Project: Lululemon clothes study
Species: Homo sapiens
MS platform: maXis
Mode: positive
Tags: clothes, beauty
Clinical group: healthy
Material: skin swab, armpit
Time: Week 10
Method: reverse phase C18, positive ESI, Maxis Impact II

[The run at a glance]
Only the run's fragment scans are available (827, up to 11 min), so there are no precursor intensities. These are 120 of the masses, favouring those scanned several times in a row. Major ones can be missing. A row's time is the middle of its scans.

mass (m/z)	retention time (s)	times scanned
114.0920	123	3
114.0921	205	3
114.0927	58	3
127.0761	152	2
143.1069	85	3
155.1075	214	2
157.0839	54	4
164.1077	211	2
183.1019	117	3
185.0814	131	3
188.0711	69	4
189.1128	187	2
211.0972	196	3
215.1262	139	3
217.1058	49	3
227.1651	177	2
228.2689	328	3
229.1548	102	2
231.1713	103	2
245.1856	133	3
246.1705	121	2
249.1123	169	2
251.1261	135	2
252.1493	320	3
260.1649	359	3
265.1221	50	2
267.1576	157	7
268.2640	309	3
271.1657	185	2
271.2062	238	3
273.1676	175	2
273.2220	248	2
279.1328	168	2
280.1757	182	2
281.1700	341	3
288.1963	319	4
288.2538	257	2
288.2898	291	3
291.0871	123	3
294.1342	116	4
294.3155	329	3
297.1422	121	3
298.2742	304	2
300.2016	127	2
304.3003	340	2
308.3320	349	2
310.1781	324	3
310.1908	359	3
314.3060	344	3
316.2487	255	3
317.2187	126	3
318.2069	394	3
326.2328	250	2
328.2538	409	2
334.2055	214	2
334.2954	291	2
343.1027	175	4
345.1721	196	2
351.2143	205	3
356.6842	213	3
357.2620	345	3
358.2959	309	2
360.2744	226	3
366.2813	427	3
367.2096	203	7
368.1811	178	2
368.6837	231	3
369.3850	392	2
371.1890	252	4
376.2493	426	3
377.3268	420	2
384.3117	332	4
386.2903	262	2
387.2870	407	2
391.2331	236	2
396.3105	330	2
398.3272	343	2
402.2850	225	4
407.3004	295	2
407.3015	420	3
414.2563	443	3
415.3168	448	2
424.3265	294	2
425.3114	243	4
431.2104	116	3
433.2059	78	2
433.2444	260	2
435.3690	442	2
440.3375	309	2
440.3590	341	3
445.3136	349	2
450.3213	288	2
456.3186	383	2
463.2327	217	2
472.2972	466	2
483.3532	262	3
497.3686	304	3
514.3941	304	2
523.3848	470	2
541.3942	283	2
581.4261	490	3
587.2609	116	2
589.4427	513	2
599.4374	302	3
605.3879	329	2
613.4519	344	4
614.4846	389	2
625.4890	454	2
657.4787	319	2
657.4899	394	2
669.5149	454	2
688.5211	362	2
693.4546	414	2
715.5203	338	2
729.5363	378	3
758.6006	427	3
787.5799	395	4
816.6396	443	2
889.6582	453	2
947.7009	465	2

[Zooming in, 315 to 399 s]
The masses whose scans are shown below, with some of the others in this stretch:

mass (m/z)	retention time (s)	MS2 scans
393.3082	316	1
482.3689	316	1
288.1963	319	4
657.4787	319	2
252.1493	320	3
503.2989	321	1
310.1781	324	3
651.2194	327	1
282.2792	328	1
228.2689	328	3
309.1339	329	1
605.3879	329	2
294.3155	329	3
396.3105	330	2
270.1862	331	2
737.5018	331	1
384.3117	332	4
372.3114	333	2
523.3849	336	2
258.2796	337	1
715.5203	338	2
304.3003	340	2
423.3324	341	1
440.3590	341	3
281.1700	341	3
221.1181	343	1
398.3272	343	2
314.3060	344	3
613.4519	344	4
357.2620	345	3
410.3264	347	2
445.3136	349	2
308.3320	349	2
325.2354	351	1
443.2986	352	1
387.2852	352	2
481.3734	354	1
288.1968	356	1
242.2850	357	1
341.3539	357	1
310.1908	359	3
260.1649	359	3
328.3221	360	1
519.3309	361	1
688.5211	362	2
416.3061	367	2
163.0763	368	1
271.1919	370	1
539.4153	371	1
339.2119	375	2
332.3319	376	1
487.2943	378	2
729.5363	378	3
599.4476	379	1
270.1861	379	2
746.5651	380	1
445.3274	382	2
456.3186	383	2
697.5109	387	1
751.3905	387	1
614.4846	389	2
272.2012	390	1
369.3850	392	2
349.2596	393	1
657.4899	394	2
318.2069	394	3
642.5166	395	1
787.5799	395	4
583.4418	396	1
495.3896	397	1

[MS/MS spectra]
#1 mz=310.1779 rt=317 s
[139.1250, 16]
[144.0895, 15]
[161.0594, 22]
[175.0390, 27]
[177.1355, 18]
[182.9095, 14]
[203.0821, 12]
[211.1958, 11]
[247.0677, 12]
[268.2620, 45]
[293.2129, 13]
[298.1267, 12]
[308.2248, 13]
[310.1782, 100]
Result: Ion formula probably C18H25NNaO2+. This ion alone may not settle the call. Some main peaks are unassigned, so the spectrum may be mixed.

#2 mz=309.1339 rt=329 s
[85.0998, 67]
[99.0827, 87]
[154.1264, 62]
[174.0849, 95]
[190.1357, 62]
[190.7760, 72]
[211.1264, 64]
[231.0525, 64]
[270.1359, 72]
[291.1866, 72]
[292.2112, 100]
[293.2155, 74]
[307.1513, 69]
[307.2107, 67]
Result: Low-mass fragments fit 85.0998 C6H13+. No formula scored well. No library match.

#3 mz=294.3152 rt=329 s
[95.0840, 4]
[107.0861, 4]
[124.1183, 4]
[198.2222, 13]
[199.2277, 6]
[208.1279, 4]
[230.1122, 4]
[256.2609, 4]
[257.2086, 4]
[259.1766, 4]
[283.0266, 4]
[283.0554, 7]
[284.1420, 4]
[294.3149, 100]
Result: Ion formula probably C20H40N+.

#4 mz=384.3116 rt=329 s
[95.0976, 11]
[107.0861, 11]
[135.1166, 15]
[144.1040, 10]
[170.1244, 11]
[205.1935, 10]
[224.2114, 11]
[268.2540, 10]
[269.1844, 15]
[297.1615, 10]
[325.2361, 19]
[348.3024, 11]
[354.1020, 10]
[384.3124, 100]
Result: [M+H]+ of CAR 15:1, C22H41NO4 (rule-based lipid annotation).
Fragment ions:
  107.0861 C8H11+
  135.1166 C10H15+
  205.1935 C15H25+
  325.2361 C19H33O4+ loss of C3H9N

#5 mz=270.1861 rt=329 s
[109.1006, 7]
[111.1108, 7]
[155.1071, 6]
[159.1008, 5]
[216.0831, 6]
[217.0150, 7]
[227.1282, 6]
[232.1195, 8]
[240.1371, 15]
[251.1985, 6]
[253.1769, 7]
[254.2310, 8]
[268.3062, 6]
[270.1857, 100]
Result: Ion formula probably C18H24NO+.

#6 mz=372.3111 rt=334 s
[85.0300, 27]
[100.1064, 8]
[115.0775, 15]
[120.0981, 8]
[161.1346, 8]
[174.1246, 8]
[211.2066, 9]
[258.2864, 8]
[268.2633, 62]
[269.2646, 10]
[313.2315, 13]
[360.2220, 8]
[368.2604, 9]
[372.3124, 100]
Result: Ion formula probably C21H42NO4+.

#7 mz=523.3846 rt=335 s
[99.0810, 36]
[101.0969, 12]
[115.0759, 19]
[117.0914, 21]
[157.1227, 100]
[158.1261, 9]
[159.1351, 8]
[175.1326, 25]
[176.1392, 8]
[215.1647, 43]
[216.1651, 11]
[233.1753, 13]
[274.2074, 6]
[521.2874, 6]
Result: C27H55O9+; most likely C27H54O9 as [M+H]+. No structure assigned.
Chance of each structure for C27H54O9 [M+H]+:
  C=CCOCC(C)OCC(C)OCC(C)OCC(C)OCC(C)OCC(C)OCC(C)OCC(C)O (in silico) 0.14
  C=CCOC(C)COC(C)COC(C)COC(C)COC(C)COC(C)COC(C)COC(C)CO (in silico) 0.04
  none of these 0.82
Fragment ions:
  99.0810 C6H11O+
  101.0969 C6H13O+
  115.0759 C6H11O2+
  117.0914 C6H13O2+
  157.1227 C9H17O2+
  175.1326 C9H19O3+
  215.1647 C12H23O3+
  233.1753 C12H25O4+

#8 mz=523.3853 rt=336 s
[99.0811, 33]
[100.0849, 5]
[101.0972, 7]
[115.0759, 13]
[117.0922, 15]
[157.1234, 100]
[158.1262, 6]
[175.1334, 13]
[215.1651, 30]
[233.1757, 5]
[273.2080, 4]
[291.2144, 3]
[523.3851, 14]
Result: C27H55O9+; most likely C27H54O9 as [M+H]+. No structure assigned.
Chance of each structure for C27H54O9 [M+H]+:
  C=CCOCC(C)OCC(C)OCC(C)OCC(C)OCC(C)OCC(C)OCC(C)OCC(C)O (in silico) 0.14
  C=CCOC(C)COC(C)COC(C)COC(C)COC(C)COC(C)COC(C)COC(C)CO (in silico) 0.04
  none of these 0.82
Fragment ions:
  99.0811 C6H11O+
  101.0972 C6H13O+
  115.0759 C6H11O2+
  117.0922 C6H13O2+
  157.1234 C9H17O2+
  175.1334 C9H19O3+
  215.1651 C12H23O3+
  233.1757 C12H25O4+
  273.2080 C15H29O4+
  523.3851 C27H55O9+ precursor

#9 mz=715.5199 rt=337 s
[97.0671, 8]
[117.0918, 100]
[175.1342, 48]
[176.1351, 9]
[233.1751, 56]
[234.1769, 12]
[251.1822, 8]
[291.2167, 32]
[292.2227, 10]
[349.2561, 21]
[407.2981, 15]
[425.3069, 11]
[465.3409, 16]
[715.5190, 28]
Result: Tentatively PPG (12), CC(O)COC(C)COC(C)COC(C)COC(C)COC(C)COC(C)COC(C)COC(C)COC(C)COC(C)COC(C)CO (C36H74O13, [M+H]+). Likely class: Organooxygen compounds.
Chance of each structure for C36H74O13 [M+H]+:
  PPG (12), CC(O)COC(C)COC(C)COC(C)COC(C)COC(C)COC(C)COC(C)COC(C)COC(C)COC(C)COC(C)CO 0.69
  none of these 0.31
Fragment ions:
  117.0918 C6H13O2+
  175.1342 C9H19O3+
  233.1751 C12H25O4+
  251.1822 C19H23+
  291.2167 C15H31O5+
  407.2981 C21H43O7+
  425.3069 C21H45O8+
  465.3409 C24H49O8+
  715.5190 C36H75O13+ precursor

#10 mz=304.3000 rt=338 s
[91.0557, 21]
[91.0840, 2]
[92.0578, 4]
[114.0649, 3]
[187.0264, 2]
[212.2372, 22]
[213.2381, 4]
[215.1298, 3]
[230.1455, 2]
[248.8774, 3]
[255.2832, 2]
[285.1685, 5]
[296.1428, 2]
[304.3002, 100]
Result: Composition C21H38N+; not identified further.
Fragment ions:
  91.0557 C7H7+
  212.2372 C14H30N+ loss of C7H8
  304.3002 C21H38N+ precursor

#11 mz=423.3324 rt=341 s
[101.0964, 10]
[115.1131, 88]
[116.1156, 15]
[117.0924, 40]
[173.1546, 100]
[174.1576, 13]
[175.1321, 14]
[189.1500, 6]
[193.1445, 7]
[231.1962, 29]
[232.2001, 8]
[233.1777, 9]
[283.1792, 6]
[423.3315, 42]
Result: C22H47O7+; most likely C22H46O7 as [M+H]+. No structure assigned.
Chance of each structure for C22H46O7 [M+H]+:
  CC(C)COC(C)COC(C)COC(C)COC(C)COC(C)COC(C)CO 0.23
  CCCCOCC(C)OCC(C)OCC(C)OCC(C)OCC(C)OCC(C)O 0.23
  CCCCOC(C)COC(C)COC(C)COC(C)COC(C)COC(C)CO 0.15
  none of these 0.39
Fragment ions:
  101.0964 C6H13O+
  115.1131 C7H15O+
  117.0924 C6H13O2+
  173.1546 C10H21O2+
  175.1321 C9H19O3+
  189.1500 C10H21O3+
  193.1445 C9H21O4+
  231.1962 C13H27O3+
  423.3315 C22H47O7+ precursor

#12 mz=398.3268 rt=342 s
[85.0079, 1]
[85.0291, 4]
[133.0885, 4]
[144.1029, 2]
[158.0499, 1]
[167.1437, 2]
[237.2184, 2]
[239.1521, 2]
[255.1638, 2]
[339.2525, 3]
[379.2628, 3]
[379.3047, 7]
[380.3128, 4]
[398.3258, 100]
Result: Fragments are those of a acylcarnitine. Mass fits CAR 16:1, C23H43NO4, as [M+H]+. The chain is known only by its carbons and double bonds.
Fragment ions:
  85.0291 C4H5O2+
  144.1029 C7H14NO2+
  167.1437 C11H19O+
  339.2525 C20H35O4+ loss of C3H9N
  380.3128 C23H42NO3+ loss of H2O
  398.3258 C23H44NO4+ precursor

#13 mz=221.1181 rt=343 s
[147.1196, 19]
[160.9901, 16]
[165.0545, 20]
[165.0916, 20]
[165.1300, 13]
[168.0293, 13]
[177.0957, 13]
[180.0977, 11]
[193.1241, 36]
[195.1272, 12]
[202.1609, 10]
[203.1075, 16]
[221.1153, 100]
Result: Ion formula probably C13H17O3+.

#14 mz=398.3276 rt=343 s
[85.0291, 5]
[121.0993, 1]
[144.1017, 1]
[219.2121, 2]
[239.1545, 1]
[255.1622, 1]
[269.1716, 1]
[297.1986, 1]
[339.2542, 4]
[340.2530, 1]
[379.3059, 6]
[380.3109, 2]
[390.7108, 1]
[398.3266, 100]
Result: Level 3: CAR 16:1 | C23H43NO4 | [M+H]+. Double-bond position and branching are not determined.
Fragment ions:
  85.0291 C4H5O2+
  144.1017 C7H14NO2+
  219.2121 C16H27+
  255.1622 C14H23O4+
  339.2542 C20H35O4+ loss of C3H9N
  398.3266 C23H44NO4+ precursor

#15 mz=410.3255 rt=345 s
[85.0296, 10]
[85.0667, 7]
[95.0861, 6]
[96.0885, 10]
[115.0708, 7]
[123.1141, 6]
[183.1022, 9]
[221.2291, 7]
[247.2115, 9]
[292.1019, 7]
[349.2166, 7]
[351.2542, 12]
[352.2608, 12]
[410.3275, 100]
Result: Lipid: CAR 17:2 (C24H43NO4, [M+H]+).
Fragment ions:
  85.0296 C4H5O2+
  85.0667 C5H9O+
  95.0861 C7H11+
  183.1022 C10H15O3+
  221.2291 C16H29+
  351.2542 C21H35O4+ loss of C3H9N
  410.3275 C24H44NO4+ precursor

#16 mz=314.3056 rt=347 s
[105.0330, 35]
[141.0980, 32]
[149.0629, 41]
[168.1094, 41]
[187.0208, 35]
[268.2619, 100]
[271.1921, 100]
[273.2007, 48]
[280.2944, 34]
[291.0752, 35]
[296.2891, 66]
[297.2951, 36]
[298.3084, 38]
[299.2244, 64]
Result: Ion formula probably C19H40NO2+. Some main peaks are unassigned, so the spectrum may be mixed.

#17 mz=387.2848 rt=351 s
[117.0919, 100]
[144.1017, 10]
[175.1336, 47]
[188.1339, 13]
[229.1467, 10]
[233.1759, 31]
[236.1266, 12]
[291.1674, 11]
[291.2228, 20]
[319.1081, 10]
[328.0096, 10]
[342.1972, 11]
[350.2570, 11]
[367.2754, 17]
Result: Formula candidates: C20H39N2O5+, score 0.10. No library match.

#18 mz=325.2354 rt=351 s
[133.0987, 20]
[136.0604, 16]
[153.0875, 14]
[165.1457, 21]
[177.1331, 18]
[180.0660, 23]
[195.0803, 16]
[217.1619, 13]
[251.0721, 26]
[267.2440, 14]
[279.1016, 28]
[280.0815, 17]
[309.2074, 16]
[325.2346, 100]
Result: Ion formula probably C17H34NaO4+. This ion alone may not settle the call. Some main peaks are unassigned, so the spectrum may be mixed.

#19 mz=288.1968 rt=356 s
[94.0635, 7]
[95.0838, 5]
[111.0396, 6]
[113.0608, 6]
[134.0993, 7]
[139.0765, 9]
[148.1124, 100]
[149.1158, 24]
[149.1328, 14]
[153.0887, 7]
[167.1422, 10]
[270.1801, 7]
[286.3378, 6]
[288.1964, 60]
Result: Ion formula probably C18H26NO2+.
Fragment ions:
  94.0635 C6H8N+
  95.0838 C7H11+
  113.0608 C6H9O2+
  139.0765 C8H11O2+
  148.1124 C10H14N+
  149.1328 C11H17+
  167.1422 C11H19O+
  288.1964 C18H26NO2+ precursor

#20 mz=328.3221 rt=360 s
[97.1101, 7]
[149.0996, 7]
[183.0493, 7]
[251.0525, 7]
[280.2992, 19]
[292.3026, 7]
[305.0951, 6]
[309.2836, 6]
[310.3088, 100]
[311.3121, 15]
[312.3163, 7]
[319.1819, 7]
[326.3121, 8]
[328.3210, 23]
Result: Composition C20H42NO2+; not identified further.
Fragment ions:
  280.2992 C19H38N+ loss of CH4O2
  292.3026 C20H38N+ loss of 2 H2O
  310.3088 C20H40NO+ loss of H2O
  328.3210 C20H42NO2+ precursor

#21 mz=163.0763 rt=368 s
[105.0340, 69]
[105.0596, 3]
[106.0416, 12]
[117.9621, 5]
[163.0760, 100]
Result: Composition C10H11O2+; not identified further.
Chance of each structure for C10H10O2 [M+H]+:
  Benzoylacetone, CC(=O)CC(=O)c1ccccc1 0.41
  Allyl benzoate, C=CCOC(=O)c1ccccc1 0.18
  none of these 0.41
Fragment ions:
  105.0340 C7H5O+ loss of C3H6O
  163.0760 C10H11O2+ precursor

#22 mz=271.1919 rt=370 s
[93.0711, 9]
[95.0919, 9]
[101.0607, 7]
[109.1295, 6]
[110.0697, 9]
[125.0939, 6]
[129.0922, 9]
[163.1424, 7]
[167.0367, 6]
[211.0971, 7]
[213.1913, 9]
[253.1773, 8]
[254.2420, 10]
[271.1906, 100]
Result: Ion formula probably C15H27O4+. This scan alone may not settle the call.

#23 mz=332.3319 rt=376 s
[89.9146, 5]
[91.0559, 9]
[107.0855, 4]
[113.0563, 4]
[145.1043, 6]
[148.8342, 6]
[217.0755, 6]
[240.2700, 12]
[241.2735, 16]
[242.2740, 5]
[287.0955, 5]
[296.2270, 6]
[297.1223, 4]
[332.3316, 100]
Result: Ion formula probably C23H42N+.

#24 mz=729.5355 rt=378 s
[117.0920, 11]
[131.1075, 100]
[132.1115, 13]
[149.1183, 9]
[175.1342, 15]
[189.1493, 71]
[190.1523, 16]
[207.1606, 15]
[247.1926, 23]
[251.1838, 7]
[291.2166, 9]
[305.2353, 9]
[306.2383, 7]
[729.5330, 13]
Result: C37H77O13+; most likely C37H76O13 as [M+H]+. No structure assigned.
Chance of each structure for C37H76O13 [M+H]+:
  COC(C)COC(C)COC(C)COC(C)COC(C)COC(C)COC(C)COC(C)COC(C)COC(C)COC(C)COC(C)CO 0.20
  COC(C)COC(C)COC(C)COC(C)COC(C)COC(C)COC(C)COC(C)COC(C)COC(C)COC(C)COOC(C)C 0.07
  COCC(C)OCC(C)OCC(C)OCC(C)OCC(C)OCC(C)OCC(C)OCC(C)OCC(C)OCC(C)OCC(C)OCC(C)O (in silico) 0.06
  none of these 0.67
Fragment ions:
  117.0920 C6H13O2+
  131.1075 C7H15O2+
  149.1183 C7H17O3+
  175.1342 C9H19O3+
  189.1493 C10H21O3+
  207.1606 C10H23O4+
  247.1926 C13H27O4+
  251.1838 C12H27O5+
  291.2166 C15H31O5+
  305.2353 C16H33O5+
  729.5330 C37H77O13+ precursor

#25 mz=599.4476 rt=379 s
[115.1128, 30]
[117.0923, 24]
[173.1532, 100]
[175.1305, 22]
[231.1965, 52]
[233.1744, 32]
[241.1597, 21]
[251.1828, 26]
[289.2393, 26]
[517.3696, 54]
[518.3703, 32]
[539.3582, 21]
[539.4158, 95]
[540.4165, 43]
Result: No formula scored well. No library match.

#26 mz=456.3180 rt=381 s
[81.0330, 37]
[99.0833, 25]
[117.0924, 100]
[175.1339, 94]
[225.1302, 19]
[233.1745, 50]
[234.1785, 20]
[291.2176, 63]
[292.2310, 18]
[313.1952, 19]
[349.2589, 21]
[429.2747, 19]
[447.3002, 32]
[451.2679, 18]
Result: No formula scored well. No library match.

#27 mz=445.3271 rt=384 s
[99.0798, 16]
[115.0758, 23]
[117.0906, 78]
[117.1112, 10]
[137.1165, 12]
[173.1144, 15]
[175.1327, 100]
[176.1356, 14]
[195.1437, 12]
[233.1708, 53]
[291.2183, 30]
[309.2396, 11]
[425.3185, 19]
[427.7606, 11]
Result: Mass differences fit HF to 425.3185. No formula scored well. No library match.

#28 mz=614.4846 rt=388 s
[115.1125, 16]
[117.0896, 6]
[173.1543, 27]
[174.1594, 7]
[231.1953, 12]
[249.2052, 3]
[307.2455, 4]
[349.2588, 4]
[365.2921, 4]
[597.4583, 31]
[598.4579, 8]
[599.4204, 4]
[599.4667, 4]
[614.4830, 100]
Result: Composition C31H68NO10+; not identified further.
Fragment ions:
  115.1125 C7H15O+
  117.0896 C6H13O2+
  173.1543 C10H21O2+
  231.1953 C13H27O3+
  249.2052 C13H29O4+
  365.2921 C19H41O6+
  597.4583 C31H65O10+ loss of NH3
  598.4579 C30H64NO10+ loss of CH4
  614.4830 C31H68NO10+ precursor

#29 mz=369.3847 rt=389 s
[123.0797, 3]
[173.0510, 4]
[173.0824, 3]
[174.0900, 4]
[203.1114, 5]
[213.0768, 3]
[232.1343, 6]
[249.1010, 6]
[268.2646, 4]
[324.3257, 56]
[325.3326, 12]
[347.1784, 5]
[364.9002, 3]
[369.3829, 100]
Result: Ion formula probably C23H49N2O+.
Chance of each structure for C23H48N2O [M+H]+:
  Stearamidopropyl dimethylamine, CCCCCCCCCCCCCCCCCC(=O)NCCCN(C)C 0.46
  none of these 0.54
Fragment ions:
  123.0797 C8H11O+
  268.2646 C17H34NO+
  324.3257 C21H42NO+ loss of C2H7N
  369.3829 C23H49N2O+ precursor

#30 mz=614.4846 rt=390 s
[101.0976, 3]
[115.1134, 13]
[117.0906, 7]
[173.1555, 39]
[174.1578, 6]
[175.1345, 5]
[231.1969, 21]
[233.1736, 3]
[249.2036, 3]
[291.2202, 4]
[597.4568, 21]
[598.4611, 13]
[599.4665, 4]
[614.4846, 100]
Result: C31H68NO10+; most likely C31H64O10 as [M+NH4]+. No structure assigned. Likely class: Organooxygen compounds.
Chance of each structure for C31H64O10 [M+NH4]+:
  CCCCOCC(C)OCC(C)OCC(C)OCC(C)OCC(C)OCC(C)OCC(C)OCC(C)OCC(C)O 0.23
  CCCCOC(C)COC(C)COC(C)COC(C)COC(C)COC(C)COC(C)COC(C)COC(C)CO 0.15
  COCCOCC(C)OCC(C)OCC(C)OCC(C)OCC(C)OCC(C)OCC(C)OCC(C)OCC(C)C 0.04
  none of these 0.58
Fragment ions:
  101.0976 C6H13O+
  115.1134 C7H15O+
  117.0906 C6H13O2+
  173.1555 C10H21O2+
  175.1345 C9H19O3+
  231.1969 C13H27O3+
  233.1736 C12H25O4+
  249.2036 C13H29O4+
  597.4568 C31H65O10+ loss of NH3
  614.4846 C31H68NO10+ precursor

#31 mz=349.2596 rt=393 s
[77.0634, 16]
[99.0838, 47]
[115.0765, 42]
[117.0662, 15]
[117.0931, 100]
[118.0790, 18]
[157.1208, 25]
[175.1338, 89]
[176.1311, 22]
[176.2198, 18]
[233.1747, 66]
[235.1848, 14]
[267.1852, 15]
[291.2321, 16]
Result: Ion formula probably C18H37O6+. This scan alone may not settle the call. Some main peaks are unassigned, so the spectrum may be mixed.

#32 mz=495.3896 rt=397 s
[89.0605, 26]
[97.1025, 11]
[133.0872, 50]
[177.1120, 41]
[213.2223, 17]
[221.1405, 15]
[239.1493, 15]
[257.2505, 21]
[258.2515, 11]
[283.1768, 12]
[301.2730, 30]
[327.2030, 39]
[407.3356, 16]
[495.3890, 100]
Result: C26H55O8+; most likely C26H54O8 as [M+H]+. No structure assigned.
Chance of each structure for C26H54O8 [M+H]+:
  Dodecylheptaglycol, CCCCCCCCCCCCOCCOCCOCCOCCOCCOCCOCCO 0.48
  none of these 0.52
Fragment ions:
  89.0605 C4H9O2+
  97.1025 C7H13+
  133.0872 C6H13O3+
  177.1120 C8H17O4+
  213.2223 C14H29O+
  221.1405 C10H21O5+
  239.1493 C10H23O6+
  257.2505 C16H33O2+
  283.1768 C12H27O7+
  301.2730 C18H37O3+
  327.2030 C14H31O8+
  407.3356 C22H47O6+ loss of C4H8O2
  495.3890 C26H55O8+ precursor

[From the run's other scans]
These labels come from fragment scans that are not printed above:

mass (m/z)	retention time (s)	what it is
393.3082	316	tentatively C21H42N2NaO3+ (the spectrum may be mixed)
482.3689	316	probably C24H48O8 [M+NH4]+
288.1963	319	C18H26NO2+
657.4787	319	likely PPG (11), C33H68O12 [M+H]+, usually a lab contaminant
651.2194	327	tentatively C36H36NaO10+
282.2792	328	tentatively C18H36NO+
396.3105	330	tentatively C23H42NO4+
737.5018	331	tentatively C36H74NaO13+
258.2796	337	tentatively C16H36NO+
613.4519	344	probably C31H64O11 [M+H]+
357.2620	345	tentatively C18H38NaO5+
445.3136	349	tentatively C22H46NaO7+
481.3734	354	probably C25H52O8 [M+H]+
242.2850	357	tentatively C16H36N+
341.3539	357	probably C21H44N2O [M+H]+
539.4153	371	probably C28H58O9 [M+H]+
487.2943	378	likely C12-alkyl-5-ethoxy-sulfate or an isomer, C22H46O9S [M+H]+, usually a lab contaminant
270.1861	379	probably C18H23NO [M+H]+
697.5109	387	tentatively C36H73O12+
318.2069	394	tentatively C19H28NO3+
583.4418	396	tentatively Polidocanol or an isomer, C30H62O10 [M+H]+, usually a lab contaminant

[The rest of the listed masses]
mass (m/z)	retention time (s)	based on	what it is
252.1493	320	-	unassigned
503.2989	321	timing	probably [M+K]+ of the molecule that gives 482.3689 (C24H48O8)
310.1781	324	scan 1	tentatively C18H25NNaO2+ (the spectrum may be mixed)
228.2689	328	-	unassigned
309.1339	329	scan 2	unassigned
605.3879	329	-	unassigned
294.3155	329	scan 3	tentatively C20H40N+
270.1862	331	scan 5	tentatively C18H24NO+
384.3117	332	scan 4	CAR 15:1, C22H41NO4 [M+H]+
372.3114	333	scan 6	tentatively C21H42NO4+
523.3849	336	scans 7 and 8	probably C27H54O9 [M+H]+
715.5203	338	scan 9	tentatively PPG (12), C36H74O13 [M+H]+, usually a lab contaminant
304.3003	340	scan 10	C21H38N+
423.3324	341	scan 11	probably C22H46O7 [M+H]+
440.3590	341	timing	probably [M+NH4]+ of the molecule that gives 423.3324 (C22H46O7)
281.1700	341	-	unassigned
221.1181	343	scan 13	tentatively C13H17O3+
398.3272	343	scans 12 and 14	CAR 16:1, C23H43NO4 [M+H]+
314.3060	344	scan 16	tentatively C19H40NO2+ (the spectrum may be mixed)
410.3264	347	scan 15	CAR 17:2, C24H43NO4 [M+H]+
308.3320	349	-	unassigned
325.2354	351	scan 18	tentatively C17H34NaO4+ (the spectrum may be mixed)
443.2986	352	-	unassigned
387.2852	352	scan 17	unassigned
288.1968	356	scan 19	tentatively C18H26NO2+
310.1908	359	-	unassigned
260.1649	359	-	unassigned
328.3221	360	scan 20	C20H42NO2+
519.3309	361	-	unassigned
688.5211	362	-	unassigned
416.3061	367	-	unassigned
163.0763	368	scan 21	C10H11O2+
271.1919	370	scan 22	tentatively C15H27O4+
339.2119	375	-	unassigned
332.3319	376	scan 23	tentatively C23H42N+
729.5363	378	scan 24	probably C37H76O13 [M+H]+
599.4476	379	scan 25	unassigned
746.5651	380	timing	probably [M+NH4]+ of the molecule that gives 729.5363 (C37H76O13)
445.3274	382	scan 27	unassigned
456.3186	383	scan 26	unassigned
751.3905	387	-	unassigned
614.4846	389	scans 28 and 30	probably C31H64O10 [M+NH4]+
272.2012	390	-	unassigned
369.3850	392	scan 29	tentatively C23H49N2O+
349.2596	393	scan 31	tentatively C18H37O6+ (the spectrum may be mixed)
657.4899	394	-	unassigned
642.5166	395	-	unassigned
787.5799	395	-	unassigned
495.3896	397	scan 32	probably C26H54O8 [M+H]+

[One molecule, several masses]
- At 316 s, 2 masses probably come from one molecule, C24H48O8: 482.3689 [M+NH4]+ and 503.2989 [M+K]+.
- At 341 s, 2 masses probably come from one molecule, C22H46O7: 423.3324 [M+H]+ and 440.3590 [M+NH4]+.
- At 378 s, 2 masses probably come from one molecule, C37H76O13: 729.5363 [M+H]+ and 746.5651 [M+NH4]+.